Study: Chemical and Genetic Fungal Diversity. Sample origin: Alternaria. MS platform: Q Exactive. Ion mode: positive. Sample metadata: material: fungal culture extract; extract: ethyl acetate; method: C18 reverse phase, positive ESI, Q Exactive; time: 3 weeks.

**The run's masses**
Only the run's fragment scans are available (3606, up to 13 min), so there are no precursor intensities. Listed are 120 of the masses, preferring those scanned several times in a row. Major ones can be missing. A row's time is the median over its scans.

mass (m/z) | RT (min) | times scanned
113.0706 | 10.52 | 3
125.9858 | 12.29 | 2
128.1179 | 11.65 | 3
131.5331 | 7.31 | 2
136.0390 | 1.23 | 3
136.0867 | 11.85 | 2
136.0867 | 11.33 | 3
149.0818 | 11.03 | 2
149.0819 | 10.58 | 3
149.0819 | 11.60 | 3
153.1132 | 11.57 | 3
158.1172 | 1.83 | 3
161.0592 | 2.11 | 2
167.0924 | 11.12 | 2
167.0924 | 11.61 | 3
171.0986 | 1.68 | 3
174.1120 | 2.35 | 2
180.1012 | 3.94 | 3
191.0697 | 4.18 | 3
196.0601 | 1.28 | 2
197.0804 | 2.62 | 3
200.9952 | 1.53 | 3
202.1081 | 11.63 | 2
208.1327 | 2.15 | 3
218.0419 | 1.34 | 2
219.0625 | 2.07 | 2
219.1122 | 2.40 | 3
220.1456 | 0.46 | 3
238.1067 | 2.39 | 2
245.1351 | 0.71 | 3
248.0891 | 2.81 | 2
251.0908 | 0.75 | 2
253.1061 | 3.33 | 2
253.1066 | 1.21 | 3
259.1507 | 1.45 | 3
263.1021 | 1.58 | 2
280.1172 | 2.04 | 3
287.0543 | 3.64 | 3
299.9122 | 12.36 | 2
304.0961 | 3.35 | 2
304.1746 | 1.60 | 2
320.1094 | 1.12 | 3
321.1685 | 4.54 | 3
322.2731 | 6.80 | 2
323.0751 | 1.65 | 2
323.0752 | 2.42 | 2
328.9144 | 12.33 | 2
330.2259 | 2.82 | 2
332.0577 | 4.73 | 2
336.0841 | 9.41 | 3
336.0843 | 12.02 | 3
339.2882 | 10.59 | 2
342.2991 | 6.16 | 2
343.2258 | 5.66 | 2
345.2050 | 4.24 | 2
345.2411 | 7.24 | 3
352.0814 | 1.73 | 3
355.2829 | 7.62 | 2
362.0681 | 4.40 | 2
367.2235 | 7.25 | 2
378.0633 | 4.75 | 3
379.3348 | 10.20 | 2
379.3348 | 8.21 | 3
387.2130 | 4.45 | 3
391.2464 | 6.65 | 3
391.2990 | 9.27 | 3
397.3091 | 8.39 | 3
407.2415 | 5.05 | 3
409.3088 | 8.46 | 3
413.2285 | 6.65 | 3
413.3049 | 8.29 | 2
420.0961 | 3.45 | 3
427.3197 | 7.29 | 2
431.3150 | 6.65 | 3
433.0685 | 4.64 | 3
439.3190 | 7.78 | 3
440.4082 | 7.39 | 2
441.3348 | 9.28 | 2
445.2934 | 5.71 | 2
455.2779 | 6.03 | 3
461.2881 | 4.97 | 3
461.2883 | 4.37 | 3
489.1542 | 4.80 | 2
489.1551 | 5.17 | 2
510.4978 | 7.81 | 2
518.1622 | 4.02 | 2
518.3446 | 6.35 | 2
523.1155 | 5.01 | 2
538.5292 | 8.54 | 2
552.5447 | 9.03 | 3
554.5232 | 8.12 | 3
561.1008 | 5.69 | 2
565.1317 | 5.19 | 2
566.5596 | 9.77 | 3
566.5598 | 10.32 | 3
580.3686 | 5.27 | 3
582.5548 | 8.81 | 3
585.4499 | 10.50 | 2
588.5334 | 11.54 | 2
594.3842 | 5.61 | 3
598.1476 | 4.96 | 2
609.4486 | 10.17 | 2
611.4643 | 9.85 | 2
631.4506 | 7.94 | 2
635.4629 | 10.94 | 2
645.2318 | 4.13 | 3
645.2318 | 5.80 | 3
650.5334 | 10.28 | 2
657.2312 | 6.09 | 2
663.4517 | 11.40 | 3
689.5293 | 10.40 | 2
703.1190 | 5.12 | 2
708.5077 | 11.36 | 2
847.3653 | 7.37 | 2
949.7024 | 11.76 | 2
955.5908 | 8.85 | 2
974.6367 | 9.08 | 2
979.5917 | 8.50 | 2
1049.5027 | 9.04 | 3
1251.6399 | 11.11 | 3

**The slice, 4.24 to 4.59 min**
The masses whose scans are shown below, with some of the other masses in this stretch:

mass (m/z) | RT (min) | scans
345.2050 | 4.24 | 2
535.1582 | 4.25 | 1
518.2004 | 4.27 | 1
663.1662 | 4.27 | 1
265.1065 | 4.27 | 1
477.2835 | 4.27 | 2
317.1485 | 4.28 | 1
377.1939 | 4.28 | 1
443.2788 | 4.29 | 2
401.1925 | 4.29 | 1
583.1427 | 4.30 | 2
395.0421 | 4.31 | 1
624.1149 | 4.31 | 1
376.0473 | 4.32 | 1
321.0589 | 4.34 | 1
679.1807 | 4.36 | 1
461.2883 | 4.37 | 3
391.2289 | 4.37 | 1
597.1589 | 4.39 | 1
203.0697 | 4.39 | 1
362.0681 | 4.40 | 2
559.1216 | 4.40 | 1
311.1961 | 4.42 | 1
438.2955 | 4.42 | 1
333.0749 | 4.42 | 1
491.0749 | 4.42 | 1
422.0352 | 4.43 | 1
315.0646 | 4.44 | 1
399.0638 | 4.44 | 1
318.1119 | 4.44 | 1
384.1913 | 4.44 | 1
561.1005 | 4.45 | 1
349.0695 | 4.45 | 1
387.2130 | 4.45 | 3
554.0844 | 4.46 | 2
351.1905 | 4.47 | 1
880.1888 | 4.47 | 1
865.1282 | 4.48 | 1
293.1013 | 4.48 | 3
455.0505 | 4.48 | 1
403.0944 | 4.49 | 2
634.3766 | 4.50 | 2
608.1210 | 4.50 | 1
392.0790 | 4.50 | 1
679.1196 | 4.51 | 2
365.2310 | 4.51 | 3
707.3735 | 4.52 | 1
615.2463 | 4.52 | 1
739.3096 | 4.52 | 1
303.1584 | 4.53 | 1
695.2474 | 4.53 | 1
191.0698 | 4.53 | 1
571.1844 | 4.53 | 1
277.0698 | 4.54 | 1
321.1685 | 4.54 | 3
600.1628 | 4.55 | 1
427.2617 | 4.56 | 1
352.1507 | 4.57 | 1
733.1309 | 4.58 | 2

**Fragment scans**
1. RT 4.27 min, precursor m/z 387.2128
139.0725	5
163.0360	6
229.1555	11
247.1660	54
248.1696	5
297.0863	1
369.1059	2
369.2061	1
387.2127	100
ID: Likely formula C21H32O5 ([M+Na]+, ion C21H32NaO5+). Estimated probability 0.95.
Candidates for C21H32O5 [M+Na]+, with the chance of each: Talarolutin B, CC1CC(=O)C2=C(O1)OC1(C)CCC3C(C)(C)C(O)CC(O)C3(C)C1C2: 21% | Tricycloalternarene 6a, CC(CCC(O)C(C)(C)O)C1=CCC2(C)OC3=C(CC12)C(=O)CCC3O: 11% | Tricycloalternarene E, CC(CO)CCCC(C)C1=CCC2(C)OC3=C(CC12O)C(=O)C(O)CC3: 11% | Tricycloalternarene 6b, CC(CCC(O)C(C)(C)O)C1=CCC2(C)OC3=C(CC12)C(=O)C(O)CC3: 8% | something else: 49%
Annotated peaks: 139.0725 = C6H12NaO2+ | 163.0360 = C7H8NaO3+ | 229.1555 = C14H22NaO+ | 247.1660 = C14H24NaO2+ | 387.2127 = precursor

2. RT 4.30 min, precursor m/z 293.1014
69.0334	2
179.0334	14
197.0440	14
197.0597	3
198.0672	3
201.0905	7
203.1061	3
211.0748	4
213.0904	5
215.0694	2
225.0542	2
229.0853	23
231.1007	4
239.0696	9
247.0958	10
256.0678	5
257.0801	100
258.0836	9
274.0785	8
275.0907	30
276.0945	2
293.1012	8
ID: C15H16O6, [M+H]+: Altenuene or an isomer (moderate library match). COc1cc(O)c2c(c1)C1=CC(O)C(O)CC1(C)OC2=O.
Annotated peaks: 179.0334 = C9H7O4+ | 197.0597 = C13H9O2+ | 201.0905 = C13H13O2+ | 203.1061 = C13H15O2+ | 211.0748 = C14H11O2+ | 213.0904 = C14H13O2+ | 215.0694 = C13H11O3+ | 225.0542 = C14H9O3+ | 229.0853 = C14H13O3+ | 231.1007 = C14H15O3+ | 239.0696 = C15H11O3+ | 247.0958 = C14H15O4+ | 257.0801 = C15H13O4+ | 275.0907 = C15H15O5+ | 293.1012 = precursor

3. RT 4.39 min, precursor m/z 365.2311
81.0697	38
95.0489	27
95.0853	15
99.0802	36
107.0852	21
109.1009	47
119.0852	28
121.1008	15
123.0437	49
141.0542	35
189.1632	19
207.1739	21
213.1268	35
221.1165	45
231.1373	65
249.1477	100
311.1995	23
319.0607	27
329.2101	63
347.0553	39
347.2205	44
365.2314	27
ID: Composition C21H33O5+; not identified further. Estimated probability 1.00.
Annotated peaks: 81.0697 = C6H9+ | 95.0489 = C6H7O+ | 95.0853 = C7H11+ | 99.0802 = C6H11O+ | 107.0852 = C8H11+ | 109.1009 = C8H13+ | 119.0852 = C9H11+ | 121.1008 = C9H13+ | 123.0437 = C7H7O2+ | 141.0542 = C7H9O3+ | 189.1632 = C14H21+ | 207.1739 = C14H23O+ | 221.1165 = C13H17O3+ | 231.1373 = C15H19O2+ | 249.1477 = C15H21O3+ | 311.1995 = C21H27O2+ | 329.2101 = C21H29O3+ | 347.2205 = C21H31O4+ | 365.2314 = precursor

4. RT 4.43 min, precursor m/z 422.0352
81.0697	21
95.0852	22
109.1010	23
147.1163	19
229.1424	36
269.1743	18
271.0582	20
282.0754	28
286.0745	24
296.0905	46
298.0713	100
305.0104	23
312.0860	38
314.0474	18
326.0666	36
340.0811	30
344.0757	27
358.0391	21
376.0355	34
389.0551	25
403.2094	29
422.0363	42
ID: By mass alone: 147.1163 C11H15+, 109.1010 C8H13+, 95.0852 C7H11+, 81.0697 C6H9+. No confident formula. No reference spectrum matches.

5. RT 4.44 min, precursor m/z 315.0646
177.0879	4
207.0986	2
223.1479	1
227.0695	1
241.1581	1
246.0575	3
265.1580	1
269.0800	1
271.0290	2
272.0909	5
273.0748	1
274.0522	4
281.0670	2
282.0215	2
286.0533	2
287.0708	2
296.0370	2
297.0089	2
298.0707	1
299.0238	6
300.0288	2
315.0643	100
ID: Best ion formula, uncertain: C20H11O4+. Another ion of the same compound would help confirm this.

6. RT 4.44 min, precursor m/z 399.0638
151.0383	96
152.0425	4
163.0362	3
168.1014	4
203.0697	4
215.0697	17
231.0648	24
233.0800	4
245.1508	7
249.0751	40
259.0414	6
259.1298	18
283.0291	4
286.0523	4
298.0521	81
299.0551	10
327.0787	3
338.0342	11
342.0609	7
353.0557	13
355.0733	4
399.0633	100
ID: Ranked ion formulas (unconfirmed): C19H15N2O6S+, score 0.47. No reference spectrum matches.

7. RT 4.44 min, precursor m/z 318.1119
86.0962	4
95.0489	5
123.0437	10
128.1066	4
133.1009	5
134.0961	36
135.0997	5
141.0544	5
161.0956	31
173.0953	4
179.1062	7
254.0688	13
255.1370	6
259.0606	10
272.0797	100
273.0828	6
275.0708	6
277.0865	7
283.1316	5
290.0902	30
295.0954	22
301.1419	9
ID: By mass alone: 134.0961 C9H12N+, 123.0437 C7H7O2+, 95.0489 C6H7O+. No confident formula. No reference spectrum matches.

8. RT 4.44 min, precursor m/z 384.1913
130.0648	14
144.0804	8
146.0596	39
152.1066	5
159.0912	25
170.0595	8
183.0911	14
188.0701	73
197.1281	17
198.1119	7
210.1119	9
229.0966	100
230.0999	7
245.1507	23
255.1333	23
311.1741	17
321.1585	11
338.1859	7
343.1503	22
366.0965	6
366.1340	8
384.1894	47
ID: Likely formula C21H25N3O4 ([M+H]+, ion C21H26N3O4+). Estimated probability 0.93.
Annotated peaks: 130.0648 = C9H8N+ | 144.0804 = C10H10N+ | 146.0596 = C9H8NO+ | 152.1066 = C9H14NO+ | 159.0912 = C10H11N2+ | 170.0595 = C11H8NO+ | 183.0911 = C12H11N2+ | 188.0701 = C11H10NO2+ | 197.1281 = C10H17N2O2+ | 198.1119 = C10H16NO3+ | 210.1119 = C11H16NO3+ | 229.0966 = C13H13N2O2+ | 245.1507 = C14H19N3O+• | 255.1333 = C12H19N2O4+ | 311.1741 = C19H23N2O2+ | 321.1585 = C20H21N2O2+ | 338.1859 = C20H24N3O2+ | 384.1894 = precursor

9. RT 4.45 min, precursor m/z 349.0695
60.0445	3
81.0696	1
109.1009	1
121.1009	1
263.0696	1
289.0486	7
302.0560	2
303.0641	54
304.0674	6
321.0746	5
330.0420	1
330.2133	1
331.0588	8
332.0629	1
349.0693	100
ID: Likely formula C20H12O6 ([M+H]+, ion C20H13O6+). Estimated probability 0.85.
Candidates for C20H12O6 [M+H]+, with the chance of each: O=c1ccc2c3c4c(c(O)cc3c3ccc(O)c1c3-2)C(O)C1OC1C=4O: 18% | Daldinone B, O=C1C(O)c2c(O)cc3c(c2C2OC12)-c1ccc(O)c2c(O)ccc-3c12: 4% | Altertoxin III, O=C1c2c(O)ccc3c2C(c2ccc(O)c4c2C3C2OC2C4=O)C2OC12: 4% | O=C1c2c(O)ccc3c2C(C2OC12)C1c2c-3ccc(O)c2C(=O)C2OC21 (in silico): 4% | something else: 70%
Annotated peaks: 303.0641 = C19H11O4+ | 321.0746 = C19H13O5+ | 331.0588 = C20H11O5+ | 349.0693 = precursor

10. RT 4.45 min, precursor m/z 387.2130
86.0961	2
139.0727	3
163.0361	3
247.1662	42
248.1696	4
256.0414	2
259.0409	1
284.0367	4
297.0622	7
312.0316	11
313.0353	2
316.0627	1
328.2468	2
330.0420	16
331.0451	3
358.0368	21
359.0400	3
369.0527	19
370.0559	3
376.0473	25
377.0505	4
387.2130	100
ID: Likely formula C21H32O5 ([M+Na]+, ion C21H32NaO5+).

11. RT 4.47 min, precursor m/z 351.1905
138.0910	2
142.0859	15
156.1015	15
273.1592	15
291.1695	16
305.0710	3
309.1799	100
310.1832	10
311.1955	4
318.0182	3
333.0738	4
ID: Precursor loses C2H2O to 309.1799, C2H4O2 to 291.1695. By mass alone: 156.1015 C8H14NO2+, 142.0859 C7H12NO2+. Ranked ion formulas (unconfirmed): C18H27N2O5+, score 0.38. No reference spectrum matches.

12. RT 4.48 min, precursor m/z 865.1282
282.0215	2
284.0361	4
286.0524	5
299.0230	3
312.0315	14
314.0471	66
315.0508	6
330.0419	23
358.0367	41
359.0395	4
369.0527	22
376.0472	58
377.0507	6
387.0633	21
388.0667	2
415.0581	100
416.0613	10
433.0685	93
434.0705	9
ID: Best ion formula, uncertain: C38H33N4O16S2+. Estimated probability 0.83. Likely class: Carboxylic acids and derivatives.

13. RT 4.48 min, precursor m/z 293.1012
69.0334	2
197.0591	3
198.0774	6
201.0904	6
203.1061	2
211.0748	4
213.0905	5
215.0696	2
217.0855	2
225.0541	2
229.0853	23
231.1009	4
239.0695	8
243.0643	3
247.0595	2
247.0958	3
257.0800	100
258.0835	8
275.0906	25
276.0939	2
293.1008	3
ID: [M+H]+ of Altenuene (C15H16O6); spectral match. COc1cc(O)c2c(c1)C1=CC(O)C(O)CC1(C)OC2=O A positional isomer or stereoisomer could give the same spectrum.
Annotated peaks: 197.0591 = C13H9O2+ | 201.0904 = C13H13O2+ | 203.1061 = C13H15O2+ | 211.0748 = C14H11O2+ | 213.0905 = C14H13O2+ | 215.0696 = C13H11O3+ | 225.0541 = C14H9O3+ | 229.0853 = C14H13O3+ | 231.1009 = C14H15O3+ | 239.0695 = C15H11O3+ | 247.0958 = C14H15O4+ | 257.0800 = C15H13O4+ | 275.0906 = C15H15O5+ | 293.1008 = precursor

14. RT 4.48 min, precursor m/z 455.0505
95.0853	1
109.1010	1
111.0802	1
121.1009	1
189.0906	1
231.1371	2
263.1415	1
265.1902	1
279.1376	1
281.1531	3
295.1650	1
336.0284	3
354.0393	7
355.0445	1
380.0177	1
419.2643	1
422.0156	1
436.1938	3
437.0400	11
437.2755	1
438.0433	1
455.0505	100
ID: Likely formula C19H16N2O8S ([M+Na]+, ion C19H16N2NaO8S+). Another ion of the same compound would help confirm this. Estimated probability 0.75.
Annotated peaks: 95.0853 = C7H11+ | 111.0802 = C7H11O+ | 189.0906 = C12H13O2+ | 336.0284 = C16H11NNaO4S+ | 354.0393 = C16H13NNaO5S+ | 380.0177 = C17H11NNaO6S+ | 437.0400 = C19H14N2NaO7S+ | 455.0505 = precursor

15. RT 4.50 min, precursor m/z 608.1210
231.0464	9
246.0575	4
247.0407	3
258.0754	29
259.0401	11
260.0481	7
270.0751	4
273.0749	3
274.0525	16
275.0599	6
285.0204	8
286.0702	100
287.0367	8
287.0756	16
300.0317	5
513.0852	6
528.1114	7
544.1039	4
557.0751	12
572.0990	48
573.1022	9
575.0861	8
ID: Precursor loses 2 H2O to 572.0990. Ranked ion formulas (unconfirmed): C24H27NNaO16+, score 0.14. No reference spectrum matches.

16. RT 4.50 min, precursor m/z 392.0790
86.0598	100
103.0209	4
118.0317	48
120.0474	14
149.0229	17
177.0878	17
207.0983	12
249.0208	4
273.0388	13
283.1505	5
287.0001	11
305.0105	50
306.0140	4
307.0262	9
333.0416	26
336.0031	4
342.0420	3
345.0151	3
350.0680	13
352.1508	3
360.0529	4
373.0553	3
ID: Likely formula C18H17NO7S ([M+H]+, ion C18H18NO7S+). Estimated probability 0.77.
Annotated peaks: 86.0598 = C4H8NO+ | 118.0317 = C4H8NOS+ | 120.0474 = C4H10NOS+ | 149.0229 = C8H5O3+ | 249.0208 = C12H9O4S+ | 273.0388 = C14H9O6+ | 305.0105 = C14H9O6S+ | 307.0262 = C14H11O6S+ | 333.0416 = C16H13O6S+ | 350.0680 = C16H16NO6S+

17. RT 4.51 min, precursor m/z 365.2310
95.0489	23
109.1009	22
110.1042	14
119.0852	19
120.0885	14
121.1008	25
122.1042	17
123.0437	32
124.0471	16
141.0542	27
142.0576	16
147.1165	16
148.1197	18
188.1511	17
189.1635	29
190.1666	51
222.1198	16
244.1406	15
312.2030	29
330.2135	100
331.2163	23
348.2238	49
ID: Likely formula C21H32O5 ([M+H]+, ion C21H33O5+). Much of the strong signal is not assigned to this ion.

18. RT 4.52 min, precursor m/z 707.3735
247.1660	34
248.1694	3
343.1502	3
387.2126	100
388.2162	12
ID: Ranked ion formulas (unconfirmed): C39H56NaO10+, score 0.38. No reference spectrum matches.

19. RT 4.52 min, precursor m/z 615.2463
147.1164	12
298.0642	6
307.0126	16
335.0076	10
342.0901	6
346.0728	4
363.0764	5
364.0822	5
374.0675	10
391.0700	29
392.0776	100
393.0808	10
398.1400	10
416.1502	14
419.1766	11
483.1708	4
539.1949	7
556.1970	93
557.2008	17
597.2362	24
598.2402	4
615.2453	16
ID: Precursor loses H2O to 597.2362. By mass alone: 147.1164 C11H15+. Ranked ion formulas (unconfirmed): C30H39N4O8S+, score 0.24. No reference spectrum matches.

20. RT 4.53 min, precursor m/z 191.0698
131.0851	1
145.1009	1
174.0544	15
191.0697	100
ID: Best ion formula, uncertain: C11H11O3+. A better scan would help confirm this.

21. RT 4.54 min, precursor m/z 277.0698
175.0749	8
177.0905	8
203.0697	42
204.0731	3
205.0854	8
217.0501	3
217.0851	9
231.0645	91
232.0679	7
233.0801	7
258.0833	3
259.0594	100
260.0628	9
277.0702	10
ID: Likely formula C14H12O6 ([M+H]+, ion C14H13O6+). Estimated probability 0.93.
Annotated peaks: 175.0749 = C11H11O2+ | 177.0905 = C11H13O2+ | 203.0697 = C12H11O3+ | 205.0854 = C12H13O3+ | 231.0645 = C13H11O4+ | 233.0801 = C13H13O4+ | 259.0594 = C14H11O5+ | 277.0702 = precursor

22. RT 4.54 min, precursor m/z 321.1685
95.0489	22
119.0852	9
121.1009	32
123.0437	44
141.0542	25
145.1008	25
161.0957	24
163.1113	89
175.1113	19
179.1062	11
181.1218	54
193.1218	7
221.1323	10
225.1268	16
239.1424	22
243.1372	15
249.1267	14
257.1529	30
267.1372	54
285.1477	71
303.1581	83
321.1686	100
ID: Likely formula C18H24O5 ([M+H]+, ion C18H25O5+). Estimated probability 0.97.
Candidates for C18H24O5 [M+H]+, with the chance of each: CC12CCC3C(CCC4(O)C(O)C(=O)C=CC34O)C1CCC2=O: 4% | Tricycloalternarene L, CC(CCC(=O)O)C1=CCC2(C)OC3=C(CC12)C(=O)CCC3O: 3% | Tricycloalternarene a, CC(CCC(=O)O)C1=CCC2(C)OC3=C(CC12)C(=O)C(O)CC3: 3% | something else: 90%
Annotated peaks: 95.0489 = C6H7O+ | 119.0852 = C9H11+ | 121.1009 = C9H13+ | 123.0437 = C7H7O2+ | 141.0542 = C7H9O3+ | 145.1008 = C11H13+ | 161.0957 = C11H13O+ | 163.1113 = C11H15O+ | 175.1113 = C12H15O+ | 179.1062 = C11H15O2+ | 181.1218 = C11H17O2+ | 193.1218 = C12H17O2+ | 221.1323 = C17H17+ | 225.1268 = C16H17O+ | 239.1424 = C17H19O+ | 243.1372 = C16H19O2+ | 249.1267 = C18H17O+ | 257.1529 = C17H21O2+ | 267.1372 = C18H19O2+ | 285.1477 = C18H21O3+ | 303.1581 = C18H23O4+ | 321.1686 = precursor

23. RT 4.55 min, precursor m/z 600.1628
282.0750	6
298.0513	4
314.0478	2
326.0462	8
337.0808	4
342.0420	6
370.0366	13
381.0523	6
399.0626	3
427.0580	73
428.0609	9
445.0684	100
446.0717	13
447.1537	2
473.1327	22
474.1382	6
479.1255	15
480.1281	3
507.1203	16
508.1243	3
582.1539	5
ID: Ranked ion formulas (unconfirmed): C28H30N3O10S+, score 0.26. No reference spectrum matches.

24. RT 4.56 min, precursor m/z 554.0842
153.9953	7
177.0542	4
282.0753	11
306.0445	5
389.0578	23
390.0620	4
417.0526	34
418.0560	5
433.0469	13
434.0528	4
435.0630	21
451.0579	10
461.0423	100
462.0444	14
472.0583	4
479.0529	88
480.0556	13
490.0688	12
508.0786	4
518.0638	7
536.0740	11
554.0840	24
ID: Level 4: C24H14F3N7O4S | [M+H]+.
Annotated peaks: 153.9953 = C6H4NO2S+ | 451.0579 = C21H10F3N6OS+ | 479.0529 = C22H10F3N6O2S+ | 490.0688 = C23H11F3N7OS+ | 518.0638 = C24H11F3N7O2S+ | 536.0740 = C24H13F3N7O3S+ | 554.0840 = precursor

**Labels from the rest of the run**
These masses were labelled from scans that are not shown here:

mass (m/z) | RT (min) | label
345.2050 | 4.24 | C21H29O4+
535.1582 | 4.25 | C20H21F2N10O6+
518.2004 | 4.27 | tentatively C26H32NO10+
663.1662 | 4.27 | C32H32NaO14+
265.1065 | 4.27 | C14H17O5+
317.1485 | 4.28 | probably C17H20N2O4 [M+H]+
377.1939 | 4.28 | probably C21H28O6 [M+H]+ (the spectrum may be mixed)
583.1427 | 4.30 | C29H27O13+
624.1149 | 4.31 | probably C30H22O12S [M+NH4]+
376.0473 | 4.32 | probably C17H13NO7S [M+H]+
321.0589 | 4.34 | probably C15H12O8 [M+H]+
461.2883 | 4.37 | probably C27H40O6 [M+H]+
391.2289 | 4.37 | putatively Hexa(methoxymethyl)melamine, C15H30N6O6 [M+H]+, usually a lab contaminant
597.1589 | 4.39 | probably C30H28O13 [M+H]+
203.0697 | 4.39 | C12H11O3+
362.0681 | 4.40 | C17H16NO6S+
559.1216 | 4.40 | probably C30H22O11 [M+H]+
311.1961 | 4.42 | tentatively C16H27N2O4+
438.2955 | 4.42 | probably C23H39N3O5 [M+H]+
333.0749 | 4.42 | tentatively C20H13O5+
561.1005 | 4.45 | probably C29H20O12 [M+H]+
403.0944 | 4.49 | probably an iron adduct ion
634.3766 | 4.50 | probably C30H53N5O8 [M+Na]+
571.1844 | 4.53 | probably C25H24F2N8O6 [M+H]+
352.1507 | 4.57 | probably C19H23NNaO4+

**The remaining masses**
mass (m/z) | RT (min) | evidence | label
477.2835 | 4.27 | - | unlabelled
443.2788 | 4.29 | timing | probably [M+H-H2O]+ of the molecule that gives 461.2883 (C27H40O6)
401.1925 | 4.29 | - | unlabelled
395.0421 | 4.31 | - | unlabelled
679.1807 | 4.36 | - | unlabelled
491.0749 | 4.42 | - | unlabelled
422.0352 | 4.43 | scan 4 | unlabelled
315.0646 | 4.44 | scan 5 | tentatively C20H11O4+
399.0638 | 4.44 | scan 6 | unlabelled
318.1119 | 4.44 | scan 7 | unlabelled
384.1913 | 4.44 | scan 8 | probably C21H25N3O4 [M+H]+
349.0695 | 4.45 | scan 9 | probably C20H12O6 [M+H]+
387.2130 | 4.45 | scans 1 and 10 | probably C21H32O5 [M+Na]+
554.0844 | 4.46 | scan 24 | probably C24H14F3N7O4S [M+H]+
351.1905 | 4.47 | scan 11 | unlabelled
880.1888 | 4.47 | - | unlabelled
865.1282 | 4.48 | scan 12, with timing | probably [2M+H]+ of the molecule that gives 455.0505 (C19H16N2O8S)
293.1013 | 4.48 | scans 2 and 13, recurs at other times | putatively Altenuene, C15H16O6 [M+H]+ (perhaps background, or a peak's tail)
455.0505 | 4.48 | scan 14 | probably C19H16N2O8S [M+Na]+
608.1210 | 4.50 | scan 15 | unlabelled
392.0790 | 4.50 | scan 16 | probably C18H17NO7S [M+H]+
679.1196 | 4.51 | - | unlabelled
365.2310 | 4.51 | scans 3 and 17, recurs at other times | probably C21H32O5 [M+H]+ (the spectrum may be mixed) (perhaps background, or a peak's tail)
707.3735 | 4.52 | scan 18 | unlabelled
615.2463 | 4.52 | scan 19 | unlabelled
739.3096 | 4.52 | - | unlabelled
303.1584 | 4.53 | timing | probably [M+H-H2O]+ of the molecule that gives 321.1685 (C18H24O5)
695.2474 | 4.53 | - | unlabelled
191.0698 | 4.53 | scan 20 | tentatively C11H11O3+
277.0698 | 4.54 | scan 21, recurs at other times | probably C14H12O6 [M+H]+ (perhaps background, or a peak's tail)
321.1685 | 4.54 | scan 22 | probably C18H24O5 [M+H]+
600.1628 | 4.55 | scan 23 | unlabelled
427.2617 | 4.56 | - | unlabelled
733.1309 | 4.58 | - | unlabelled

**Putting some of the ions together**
- At 4.37 min, 2 masses probably come from one molecule, C27H40O6: 461.2883 [M+H]+ and 443.2788 [M+H-H2O]+.
- At 4.48 min, 2 masses probably come from one molecule, C19H16N2O8S: 455.0505 [M+Na]+ and 865.1282 [2M+H]+.
- At 4.54 min, 2 masses probably come from one molecule, C18H24O5: 321.1685 [M+H]+ and 303.1584 [M+H-H2O]+.